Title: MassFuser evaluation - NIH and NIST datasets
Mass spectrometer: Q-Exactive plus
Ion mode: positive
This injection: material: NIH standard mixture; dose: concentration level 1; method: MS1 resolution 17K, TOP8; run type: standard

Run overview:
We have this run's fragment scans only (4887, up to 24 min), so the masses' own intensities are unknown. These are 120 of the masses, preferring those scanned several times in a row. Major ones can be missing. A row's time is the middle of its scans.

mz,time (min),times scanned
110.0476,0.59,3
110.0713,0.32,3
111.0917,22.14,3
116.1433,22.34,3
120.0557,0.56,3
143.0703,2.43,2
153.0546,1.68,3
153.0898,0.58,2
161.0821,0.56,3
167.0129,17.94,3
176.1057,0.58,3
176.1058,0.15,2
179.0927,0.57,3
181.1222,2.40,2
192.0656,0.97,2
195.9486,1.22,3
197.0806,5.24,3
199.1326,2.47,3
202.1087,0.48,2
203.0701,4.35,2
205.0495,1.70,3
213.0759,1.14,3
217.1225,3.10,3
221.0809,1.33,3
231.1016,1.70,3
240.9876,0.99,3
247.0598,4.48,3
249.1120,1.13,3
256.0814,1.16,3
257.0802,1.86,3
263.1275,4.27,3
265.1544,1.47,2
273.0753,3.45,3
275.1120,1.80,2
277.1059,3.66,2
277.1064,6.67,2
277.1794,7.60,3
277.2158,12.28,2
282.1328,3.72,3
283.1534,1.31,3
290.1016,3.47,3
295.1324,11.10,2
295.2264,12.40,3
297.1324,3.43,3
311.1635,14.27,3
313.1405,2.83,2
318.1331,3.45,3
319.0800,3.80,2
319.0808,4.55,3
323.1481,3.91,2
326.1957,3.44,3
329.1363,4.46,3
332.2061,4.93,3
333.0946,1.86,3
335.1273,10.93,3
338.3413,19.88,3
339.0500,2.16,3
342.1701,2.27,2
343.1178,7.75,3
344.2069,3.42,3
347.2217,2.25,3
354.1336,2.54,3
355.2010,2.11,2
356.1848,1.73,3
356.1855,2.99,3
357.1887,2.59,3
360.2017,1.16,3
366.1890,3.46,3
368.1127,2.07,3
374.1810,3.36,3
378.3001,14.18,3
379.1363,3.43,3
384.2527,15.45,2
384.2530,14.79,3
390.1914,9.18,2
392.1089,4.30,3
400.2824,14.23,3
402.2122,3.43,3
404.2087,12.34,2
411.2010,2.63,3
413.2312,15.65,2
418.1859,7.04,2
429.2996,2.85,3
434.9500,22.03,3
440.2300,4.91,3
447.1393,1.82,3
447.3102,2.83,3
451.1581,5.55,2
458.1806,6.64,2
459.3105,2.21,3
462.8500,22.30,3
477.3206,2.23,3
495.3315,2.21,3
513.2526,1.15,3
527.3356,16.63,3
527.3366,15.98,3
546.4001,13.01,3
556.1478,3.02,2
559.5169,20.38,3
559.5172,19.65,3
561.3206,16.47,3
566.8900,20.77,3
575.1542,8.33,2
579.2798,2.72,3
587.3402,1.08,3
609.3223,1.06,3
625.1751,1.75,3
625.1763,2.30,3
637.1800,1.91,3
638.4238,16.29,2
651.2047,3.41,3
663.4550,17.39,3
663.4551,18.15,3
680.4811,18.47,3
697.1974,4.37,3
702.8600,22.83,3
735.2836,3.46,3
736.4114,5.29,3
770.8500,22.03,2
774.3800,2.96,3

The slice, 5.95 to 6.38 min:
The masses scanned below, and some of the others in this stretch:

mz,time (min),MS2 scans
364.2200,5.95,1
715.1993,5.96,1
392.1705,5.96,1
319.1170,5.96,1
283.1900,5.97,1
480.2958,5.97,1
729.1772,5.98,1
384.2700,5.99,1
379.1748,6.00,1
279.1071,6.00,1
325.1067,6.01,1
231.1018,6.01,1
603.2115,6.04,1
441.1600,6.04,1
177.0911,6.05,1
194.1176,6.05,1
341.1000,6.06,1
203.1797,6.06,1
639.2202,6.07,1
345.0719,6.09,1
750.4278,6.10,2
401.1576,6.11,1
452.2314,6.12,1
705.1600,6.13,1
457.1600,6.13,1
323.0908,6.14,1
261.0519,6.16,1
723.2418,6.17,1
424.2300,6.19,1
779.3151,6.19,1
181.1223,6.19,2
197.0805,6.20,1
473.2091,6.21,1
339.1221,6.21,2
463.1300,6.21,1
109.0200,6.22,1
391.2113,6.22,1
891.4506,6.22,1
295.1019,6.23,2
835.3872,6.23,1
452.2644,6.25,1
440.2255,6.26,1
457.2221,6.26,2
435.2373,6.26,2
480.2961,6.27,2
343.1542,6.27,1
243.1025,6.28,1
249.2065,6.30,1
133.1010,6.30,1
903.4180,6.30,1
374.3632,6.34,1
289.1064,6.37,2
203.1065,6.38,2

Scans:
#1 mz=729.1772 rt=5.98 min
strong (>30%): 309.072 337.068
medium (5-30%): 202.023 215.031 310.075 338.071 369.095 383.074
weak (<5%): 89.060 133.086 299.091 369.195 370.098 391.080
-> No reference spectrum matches. Tentative formulas, best first: C36H34NaO15+ 0.36; C40H34NaO10S+ 0.10.

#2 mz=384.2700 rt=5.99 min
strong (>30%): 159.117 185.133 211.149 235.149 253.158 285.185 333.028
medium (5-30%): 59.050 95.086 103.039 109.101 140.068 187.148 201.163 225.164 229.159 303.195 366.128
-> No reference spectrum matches. Formula: undetermined. By mass alone: 159.117 C12H15+, 109.101 C8H13+, 103.039 C4H7O3+, 95.086 C7H11+, 59.050 C3H7O+.

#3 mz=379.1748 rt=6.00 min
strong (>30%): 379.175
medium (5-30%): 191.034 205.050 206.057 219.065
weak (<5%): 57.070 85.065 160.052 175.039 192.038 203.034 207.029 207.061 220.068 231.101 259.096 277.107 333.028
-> Ion C20H27O7+, likely [M+H]+ of C20H26O7; structure open. Estimated probability 0.95. Likely class: Coumarins and derivatives.
Chance of each structure for C20H26O7 [M+H]+:
  COc1cc2oc(=O)ccc2cc1C(O)C(OC(=O)CC(C)C)C(C)(C)O (27%)
  COc1cc2oc(=O)ccc2cc1C(OC(=O)CC(C)C)C(O)C(C)(C)O (16%)
  CCC(C)C(=O)OC(C(O)c1cc2ccc(=O)oc2cc1OC)C(C)(C)O (4%)
  not listed (53%)
Peaks:
  379.175 precursor
  277.107 C15H17O5+ loss of C5H10O2
  259.096 C15H15O4+ loss of C5H12O3
  231.101 C14H15O3+ loss of C6H12O4
  219.065 C12H11O4+ loss of C8H16O3
  207.029 C10H7O5+ loss of C10H20O2
  206.057 C11H10O4+•
  205.050 C11H9O4+ loss of C9H18O3
  203.034 C11H7O4+ loss of C9H20O3
  191.034 C10H7O4+ loss of C10H20O3
  175.039 C10H7O3+
  160.052 C10H8O2+•
  85.065 C5H9O+
  57.070 C4H9+

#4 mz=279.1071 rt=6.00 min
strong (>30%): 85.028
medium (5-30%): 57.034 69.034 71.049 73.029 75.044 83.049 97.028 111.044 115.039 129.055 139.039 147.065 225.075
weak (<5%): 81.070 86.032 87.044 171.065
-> Ion formula C11H19O8+; adduct and structure open. Estimated probability 0.99. Likely class: Organooxygen compounds.
Peaks:
  225.075 C11H13O5+ loss of 3 H2O
  147.065 C6H11O4+ loss of C5H8O4
  139.039 C7H7O3+
  129.055 C6H9O3+ loss of C5H10O5
  115.039 C5H7O3+ loss of C6H12O5
  111.044 C6H7O2+ loss of C5H12O6
  97.028 C5H5O2+ loss of C6H14O6
  85.028 C4H5O2+ loss of C7H14O6
  83.049 C5H7O+ loss of C6H12O7
  75.044 C3H7O2+
  73.029 C3H5O2+
  71.049 C4H7O+
  69.034 C4H5O+
  57.034 C3H5O+

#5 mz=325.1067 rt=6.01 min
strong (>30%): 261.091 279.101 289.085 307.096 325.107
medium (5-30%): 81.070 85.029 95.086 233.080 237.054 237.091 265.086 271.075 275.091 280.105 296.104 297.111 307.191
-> Ion C19H17O5+, likely [M+H]+ of C19H16O5; structure open. Estimated probability 0.75.
Chance of each structure for C19H16O5 [M+H]+:
  Nodulisporiviridin E, CC12c3ccc4c(c3C(=O)c3occ(c31)C(O)CC2O)CCC4=O (11%)
  not listed (89%)
Peaks:
  325.107 precursor
  307.096 C19H15O4+ loss of H2O
  297.111 C18H17O4+ loss of CO
  296.104 C18H16O4+•
  289.085 C19H13O3+ loss of 2 H2O
  279.101 C18H15O3+ loss of CH2O2
  275.091 C15H15O5+ loss of C4H2
  271.075 C19H11O2+ loss of 3 H2O
  265.086 C17H13O3+ loss of C2H4O2
  261.091 C18H13O2+ loss of CH2O2 + H2O
  237.091 C16H13O2+ loss of C3H4O3
  237.054 C15H9O3+ loss of C4H8O2
  233.080 C13H13O4+ loss of C6H4O
  95.086 C7H11+
  85.029 C4H5O2+
  81.070 C6H9+

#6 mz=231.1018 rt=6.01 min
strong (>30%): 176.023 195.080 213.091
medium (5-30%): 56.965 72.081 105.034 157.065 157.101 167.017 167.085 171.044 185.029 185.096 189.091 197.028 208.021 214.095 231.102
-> Ion C14H15O3+, likely [M+H]+ of C14H14O3; structure open. Estimated probability 0.87.
Chance of each structure for C14H14O3 [M+H]+:
  3-(2,2-dimethylchromen-6-yl)prop-2-enoic acid, CC1(C)C=Cc2cc(C=CC(=O)O)ccc2O1 (45%)
  3-(5-propan-2-yl-1-benzofuran-2-yl)prop-2-enoic acid, CC(C)c1ccc2oc(C=CC(=O)O)cc2c1 (5%)
  3-(2,2-dimethylchromen-5-yl)prop-2-enoic acid, CC1(C)C=Cc2c(C=CC(=O)O)cccc2O1 (4%)
  not listed (46%)
Peaks:
  231.102 precursor
  213.091 C14H13O2+ loss of H2O
  195.080 C14H11O+ loss of 2 H2O
  189.091 C12H13O2+ loss of C2H2O
  185.096 C13H13O+ loss of CH2O2
  171.044 C11H7O2+ loss of C3H8O
  167.085 C13H11+ loss of CH2O2 + H2O
  157.101 C12H13+ loss of C2H2O3
  157.065 C11H9O+ loss of C3H6O2
  105.034 C7H5O+ loss of C7H10O2

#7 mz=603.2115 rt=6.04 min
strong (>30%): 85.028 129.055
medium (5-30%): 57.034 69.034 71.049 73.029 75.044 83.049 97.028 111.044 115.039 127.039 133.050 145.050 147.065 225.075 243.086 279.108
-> Ion formula C23H39O18+; adduct and structure open. Estimated probability 0.98.
Peaks:
  279.108 C11H19O8+
  243.086 C11H15O6+
  225.075 C11H13O5+
  147.065 C6H11O4+
  145.050 C6H9O4+
  133.050 C5H9O4+
  129.055 C6H9O3+
  127.039 C6H7O3+
  115.039 C5H7O3+
  111.044 C6H7O2+
  97.028 C5H5O2+
  85.028 C4H5O2+
  83.049 C5H7O+
  75.044 C3H7O2+
  73.029 C3H5O2+
  71.049 C4H7O+
  69.034 C4H5O+
  57.034 C3H5O+

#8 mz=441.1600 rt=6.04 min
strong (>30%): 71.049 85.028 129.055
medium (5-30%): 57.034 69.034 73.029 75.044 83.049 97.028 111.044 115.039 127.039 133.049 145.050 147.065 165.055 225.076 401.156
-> Ion formula C17H29O13+; adduct and structure open. Estimated probability 0.98.
Peaks:
  225.076 C11H13O5+
  165.055 C9H9O3+
  147.065 C6H11O4+
  145.050 C6H9O4+
  133.049 C5H9O4+
  129.055 C6H9O3+
  127.039 C6H7O3+
  115.039 C5H7O3+
  111.044 C6H7O2+
  97.028 C5H5O2+
  85.028 C4H5O2+
  83.049 C5H7O+
  75.044 C3H7O2+
  73.029 C3H5O2+
  71.049 C4H7O+
  69.034 C4H5O+
  57.034 C3H5O+

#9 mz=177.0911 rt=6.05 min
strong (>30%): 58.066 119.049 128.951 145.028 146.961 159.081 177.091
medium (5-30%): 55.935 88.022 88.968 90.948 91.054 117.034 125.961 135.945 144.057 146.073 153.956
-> Ion formula C11H13O2+; adduct and structure open. Another ion of the same compound would help confirm this.

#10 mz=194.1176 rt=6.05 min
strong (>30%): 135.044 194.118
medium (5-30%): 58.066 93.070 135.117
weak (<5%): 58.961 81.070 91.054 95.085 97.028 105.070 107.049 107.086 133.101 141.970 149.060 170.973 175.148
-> Ion formula C11H16NO2+; adduct and structure open. Estimated probability 1.00.
Peaks:
  194.118 precursor
  135.117 C10H15+ loss of CHNO2
  135.044 C8H7O2+ loss of C3H9N
  133.101 C10H13+ loss of CH3NO2
  107.086 C8H11+ loss of C3H5NO2
  107.049 C7H7O+ loss of C4H9NO
  95.085 C7H11+ loss of C4H5NO2
  93.070 C7H9+ loss of C4H7NO2
  81.070 C6H9+ loss of C5H7NO2
  58.066 C3H8N+ loss of C8H8O2

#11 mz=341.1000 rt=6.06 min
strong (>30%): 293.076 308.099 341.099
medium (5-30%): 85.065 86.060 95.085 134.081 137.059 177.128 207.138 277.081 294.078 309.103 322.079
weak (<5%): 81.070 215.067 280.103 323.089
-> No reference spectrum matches. Formula: undetermined. By mass alone: 134.081 C5H12NO3+, 95.085 C7H11+, 86.060 C4H8NO+, 85.065 C5H9O+, 81.070 C6H9+.

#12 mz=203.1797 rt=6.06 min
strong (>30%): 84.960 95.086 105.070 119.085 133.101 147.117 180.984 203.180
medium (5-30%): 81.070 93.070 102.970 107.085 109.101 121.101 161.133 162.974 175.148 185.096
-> Ion formula C15H23+; adduct and structure open. Estimated probability 1.00.
Peaks:
  203.180 precursor
  175.148 C13H19+ loss of C2H4
  161.133 C12H17+ loss of C3H6
  147.117 C11H15+ loss of C4H8
  133.101 C10H13+ loss of C5H10
  121.101 C9H13+ loss of C6H10
  119.085 C9H11+ loss of C6H12
  109.101 C8H13+ loss of C7H10
  107.085 C8H11+ loss of C7H12
  105.070 C8H9+ loss of C7H14
  95.086 C7H11+ loss of C8H12
  93.070 C7H9+ loss of C8H14
  81.070 C6H9+ loss of C9H14

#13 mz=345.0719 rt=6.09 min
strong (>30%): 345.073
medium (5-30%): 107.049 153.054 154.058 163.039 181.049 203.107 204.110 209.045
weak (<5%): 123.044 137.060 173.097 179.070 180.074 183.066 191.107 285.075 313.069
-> Tentatively Tetrangomycin, CC1(O)CC(=O)c2c(ccc3c2C(=O)c2cccc(O)c2C3=O)C1 or a related isomer (C19H14O5, [M+Na]+). Another ion of the same compound would help confirm this. Estimated probability 0.57.
Peaks:
  345.073 precursor
  209.045 C10H9O5+ loss of C9H5Na
  181.049 C9H9O4+ loss of C10H5NaO
  163.039 C9H7O3+ loss of C10H7NaO2
  153.054 C8H9O3+ loss of C11H5NaO2
  137.060 C8H9O2+
  123.044 C7H7O2+
  107.049 C7H7O+

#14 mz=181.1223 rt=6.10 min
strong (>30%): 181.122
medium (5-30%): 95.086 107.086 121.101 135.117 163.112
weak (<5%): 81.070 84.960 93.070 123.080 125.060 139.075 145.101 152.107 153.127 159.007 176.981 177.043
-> Likely Dihydroactinidiolide, CC1(C)CCCC2(C)OC(=O)C=C12 (C11H16O2, [M+H]+). Estimated probability 0.82.
Chance of each structure for C11H16O2 [M+H]+:
  Dihydroactinidiolide, CC1(C)CCCC2(C)OC(=O)C=C12 (82%)
  not listed (18%)
Peaks:
  181.122 precursor
  163.112 C11H15O+ loss of H2O
  153.127 C10H17O+ loss of CO
  145.101 C11H13+ loss of 2 H2O
  139.075 C8H11O2+ loss of C3H6
  135.117 C10H15+ loss of CH2O2
  125.060 C7H9O2+ loss of C4H8
  123.080 C8H11O+ loss of C3H6O
  121.101 C9H13+ loss of C2H4O2
  107.086 C8H11+ loss of C3H6O2
  95.086 C7H11+ loss of C4H6O2
  93.070 C7H9+ loss of C4H8O2
  81.070 C6H9+ loss of C5H8O2

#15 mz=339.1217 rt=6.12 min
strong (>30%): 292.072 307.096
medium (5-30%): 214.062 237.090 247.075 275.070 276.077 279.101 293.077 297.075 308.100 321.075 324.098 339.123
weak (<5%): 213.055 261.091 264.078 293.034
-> Level 3: C20H18O5 | [M+H]+ | Terphenyllin or isomer | COc1cc(-c2ccc(O)cc2)c(OC)c(O)c1-c1ccc(O)cc1.
Peaks:
  339.123 precursor
  307.096 C19H15O4+ loss of CH4O
  292.072 C18H12O4+•
  279.101 C18H15O3+ loss of C2H4O2
  276.077 C18H12O3+•
  275.070 C18H11O3+
  261.091 C18H13O2+ loss of C2H6O3
  247.075 C17H11O2+ loss of C3H8O3
  214.062 C13H10O3+•
  213.055 C13H9O3+ loss of C7H10O2

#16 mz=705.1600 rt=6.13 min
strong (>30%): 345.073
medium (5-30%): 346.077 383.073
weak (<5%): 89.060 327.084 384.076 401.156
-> Precursor ion composition C20H38N2O23P+; no structure assigned.

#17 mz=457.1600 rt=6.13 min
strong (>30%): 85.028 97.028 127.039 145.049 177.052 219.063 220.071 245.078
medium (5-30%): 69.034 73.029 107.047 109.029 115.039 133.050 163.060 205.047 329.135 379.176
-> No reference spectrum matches. Formula: undetermined. By mass alone: 115.039 C5H7O3+, 109.029 C6H5O2+, 85.028 C4H5O2+, 73.029 C3H5O2+, 69.034 C4H5O+.

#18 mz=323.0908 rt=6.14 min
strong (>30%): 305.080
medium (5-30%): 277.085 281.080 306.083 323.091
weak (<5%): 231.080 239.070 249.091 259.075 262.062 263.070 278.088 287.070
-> Comes out with scan 13, and the two masses fit one molecule, C19H14O5, as [M+Na]+ there and [M+H]+ here. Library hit: Tetrangomycin; C19H14O5; [M+H]+; CC1(O)CC(=O)c2c(ccc3c2C(=O)c2cccc(O)c2C3=O)C1.
Peaks:
  323.091 precursor
  305.080 C19H13O4+ loss of H2O
  287.070 C19H11O3+ loss of 2 H2O
  281.080 C17H13O4+ loss of C2H2O
  277.085 C18H13O3+ loss of CH2O2
  263.070 C17H11O3+ loss of C2H4O2
  259.075 C18H11O2+ loss of CH2O2 + H2O
  249.091 C17H13O2+ loss of C2H2O3
  239.070 C15H11O3+ loss of C4H4O2
  231.080 C17H11O+ loss of C2H4O4

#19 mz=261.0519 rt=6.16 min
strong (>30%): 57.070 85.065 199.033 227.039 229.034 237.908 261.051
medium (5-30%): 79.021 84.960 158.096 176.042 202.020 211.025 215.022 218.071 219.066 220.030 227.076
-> Likely inorganic or metal-containing ion. A better scan would help confirm this. Estimated probability 0.78.

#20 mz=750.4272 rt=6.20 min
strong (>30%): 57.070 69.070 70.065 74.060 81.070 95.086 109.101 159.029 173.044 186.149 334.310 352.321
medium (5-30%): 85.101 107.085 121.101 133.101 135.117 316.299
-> Tentative composition C36H64NO15+. Estimated probability 0.70.
Peaks:
  352.321 C22H42NO2+
  334.310 C22H40NO+
  316.299 C22H38N+
  186.149 C10H20NO2+
  173.044 C7H9O5+
  159.029 C6H7O5+
  135.117 C10H15+
  133.101 C10H13+
  121.101 C9H13+
  109.101 C8H13+
  107.085 C8H11+
  95.086 C7H11+
  85.101 C6H13+
  81.070 C6H9+
  74.060 C3H8NO+
  70.065 C4H8N+
  69.070 C5H9+
  57.070 C4H9+

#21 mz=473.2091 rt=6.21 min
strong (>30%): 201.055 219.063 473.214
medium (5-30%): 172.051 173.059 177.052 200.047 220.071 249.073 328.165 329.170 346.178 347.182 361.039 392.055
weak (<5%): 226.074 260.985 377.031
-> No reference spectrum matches. Formula: undetermined.

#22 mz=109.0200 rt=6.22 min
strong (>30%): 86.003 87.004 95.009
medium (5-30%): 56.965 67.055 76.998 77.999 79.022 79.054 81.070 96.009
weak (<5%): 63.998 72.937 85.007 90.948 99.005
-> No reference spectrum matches. Formula: undetermined.

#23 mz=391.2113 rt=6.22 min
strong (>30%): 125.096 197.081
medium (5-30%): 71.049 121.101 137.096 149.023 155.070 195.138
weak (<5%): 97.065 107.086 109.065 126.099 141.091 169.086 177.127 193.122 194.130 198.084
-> Ion formula C22H31O6+; adduct and structure open. Estimated probability 1.00.
Chance of each structure for C22H30O6 [M+H]+:
  COc1c(C)c(C(C)(O)C(O)C(C)=CC(C)=CC(C)=CC(C)=O)oc(=O)c1C (in silico) (14%)
  not listed (86%)
Peaks:
  197.081 C10H13O4+ loss of C12H18O2
  195.138 C12H19O2+ loss of C10H12O4
  177.127 C12H17O+
  155.070 C8H11O3+
  149.023 C8H5O3+
  137.096 C9H13O+
  125.096 C8H13O+
  121.101 C9H13+
  71.049 C4H7O+

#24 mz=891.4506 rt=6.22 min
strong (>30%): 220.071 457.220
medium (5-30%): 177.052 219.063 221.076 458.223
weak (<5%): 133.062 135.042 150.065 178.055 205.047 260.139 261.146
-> Ion formula C48H68NaO14+; adduct and structure open. Estimated probability 1.00.
Peaks:
  220.071 C10H13NaO4+•
  219.063 C10H12NaO4+
  177.052 C8H10NaO3+

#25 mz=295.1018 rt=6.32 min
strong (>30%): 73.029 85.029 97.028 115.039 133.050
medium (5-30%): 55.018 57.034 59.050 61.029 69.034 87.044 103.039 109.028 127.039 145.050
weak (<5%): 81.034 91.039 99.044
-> Ion formula C11H19O9+; adduct and structure open. Estimated probability 1.00.
Chance of each structure for C11H20O10 [M+H-H2O]+:
  Vicianose, OC1COC(OCC2OC(O)C(O)C(O)C2O)C(O)C1O (15%)
  O=CC(O)C(O)C(O)COC1OC(CO)C(O)C(O)C1O (3%)
  not listed (82%)
Peaks:
  145.050 C6H9O4+ loss of C5H10O5
  133.050 C5H9O4+ loss of C6H10O5
  127.039 C6H7O3+ loss of C5H12O6
  115.039 C5H7O3+ loss of C6H12O6
  109.028 C6H5O2+
  103.039 C4H7O3+ loss of C7H12O6
  99.044 C5H7O2+ loss of C6H12O7
  97.028 C5H5O2+ loss of C6H14O7
  91.039 C3H7O3+
  87.044 C4H7O2+
  85.029 C4H5O2+
  73.029 C3H5O2+
  69.034 C4H5O+
  61.029 C2H5O2+
  59.050 C3H7O+
  57.034 C3H5O+
  55.018 C3H3O+

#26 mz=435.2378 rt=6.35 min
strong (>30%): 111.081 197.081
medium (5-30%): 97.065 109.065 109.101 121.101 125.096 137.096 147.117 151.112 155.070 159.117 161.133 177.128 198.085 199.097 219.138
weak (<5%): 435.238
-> Likely Penicyrone B, COc1c(C)c(C(C)(O)C=C(C)C(O)C(C)=CC2(C)OC(C)C3(C)OC23)oc(=O)c1C or a close isomer (C24H34O7, [M+H]+). Estimated probability 0.73.
Chance of each structure for C24H34O7 [M+H]+:
  Penicyrone B, COc1c(C)c(C(C)(O)C=C(C)C(O)C(C)=CC2(C)OC(C)C3(C)OC23)oc(=O)c1C (7%)
  Verrucosidinol, COc1c(C)c(C(C)(O)C(O)C(C)=CC(C)=CC2(C)OC(C)C3(C)OC23)oc(=O)c1C (6%)
  not listed (87%)
Peaks:
  435.238 precursor
  219.138 C14H19O2+
  199.097 C10H15O4+
  197.081 C10H13O4+
  177.128 C12H17O+
  161.133 C12H17+
  159.117 C12H15+
  155.070 C8H11O3+
  151.112 C10H15O+
  147.117 C11H15+
  137.096 C9H13O+
  125.096 C8H13O+
  121.101 C9H13+
  111.081 C7H11O+
  109.101 C8H13+
  109.065 C7H9O+
  97.065 C6H9O+

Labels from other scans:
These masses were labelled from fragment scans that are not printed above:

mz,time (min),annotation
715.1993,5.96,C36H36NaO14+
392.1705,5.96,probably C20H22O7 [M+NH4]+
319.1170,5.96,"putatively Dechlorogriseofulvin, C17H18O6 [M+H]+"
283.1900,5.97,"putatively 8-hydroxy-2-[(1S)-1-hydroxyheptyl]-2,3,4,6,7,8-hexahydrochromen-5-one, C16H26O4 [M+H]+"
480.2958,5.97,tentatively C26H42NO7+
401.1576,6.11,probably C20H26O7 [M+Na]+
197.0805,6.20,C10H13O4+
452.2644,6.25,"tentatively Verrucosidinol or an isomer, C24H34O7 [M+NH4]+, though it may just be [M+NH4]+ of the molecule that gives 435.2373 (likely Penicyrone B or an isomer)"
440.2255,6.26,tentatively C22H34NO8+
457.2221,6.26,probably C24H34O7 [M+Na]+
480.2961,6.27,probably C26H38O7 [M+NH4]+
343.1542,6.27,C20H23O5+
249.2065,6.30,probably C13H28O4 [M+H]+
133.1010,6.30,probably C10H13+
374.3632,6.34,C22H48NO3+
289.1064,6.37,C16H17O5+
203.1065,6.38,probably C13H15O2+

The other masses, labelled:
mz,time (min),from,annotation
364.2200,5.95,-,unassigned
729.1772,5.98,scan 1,unassigned
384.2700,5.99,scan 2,unassigned
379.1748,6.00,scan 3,probably C20H26O7 [M+H]+
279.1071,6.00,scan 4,C11H19O8+
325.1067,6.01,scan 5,probably C19H16O5 [M+H]+
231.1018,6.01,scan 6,probably C14H14O3 [M+H]+
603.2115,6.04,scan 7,C23H39O18+
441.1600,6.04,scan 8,C17H29O13+
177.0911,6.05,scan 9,probably C11H13O2+
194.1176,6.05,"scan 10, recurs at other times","C11H16NO2+ (perhaps background, or a peak's tail)"
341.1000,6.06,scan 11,unassigned
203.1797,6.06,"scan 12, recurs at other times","C15H23+ (perhaps background, or a peak's tail)"
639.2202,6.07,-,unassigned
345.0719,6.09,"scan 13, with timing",probably [M+Na]+ of the molecule that gives 323.0908 (putatively Tetrangomycin)
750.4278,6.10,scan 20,tentatively C36H64NO15+
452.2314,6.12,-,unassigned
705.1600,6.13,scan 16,C20H38N2O23P+
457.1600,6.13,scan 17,unassigned
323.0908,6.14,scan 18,"putatively Tetrangomycin, C19H14O5 [M+H]+"
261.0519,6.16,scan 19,probably an inorganic or metal-containing ion
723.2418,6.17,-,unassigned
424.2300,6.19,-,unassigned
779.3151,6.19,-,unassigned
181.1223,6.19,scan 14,"likely Dihydroactinidiolide, C11H16O2 [M+H]+"
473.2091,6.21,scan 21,unassigned
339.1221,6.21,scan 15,"tentatively Terphenyllin or an isomer, C20H18O5 [M+H]+"
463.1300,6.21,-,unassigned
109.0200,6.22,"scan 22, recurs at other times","unassigned (perhaps background, or a peak's tail)"
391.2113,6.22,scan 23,C22H31O6+
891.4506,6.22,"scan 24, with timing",probably [2M+Na]+ of the molecule that gives 435.2373 (likely Penicyrone B or an isomer)
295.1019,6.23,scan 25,C11H19O9+
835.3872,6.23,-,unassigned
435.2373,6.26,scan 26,"likely Penicyrone B or an isomer, C24H34O7 [M+H]+"
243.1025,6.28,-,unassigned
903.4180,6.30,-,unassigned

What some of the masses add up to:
- At 6.14 min, 2 masses probably come from one molecule, putatively Tetrangomycin (C19H14O5): 323.0908 [M+H]+ and 345.0719 [M+Na]+.
- At 6.26 min, 2 masses probably come from one molecule, likely Penicyrone B or an isomer (C24H34O7): 435.2373 [M+H]+ and 891.4506 [2M+Na]+.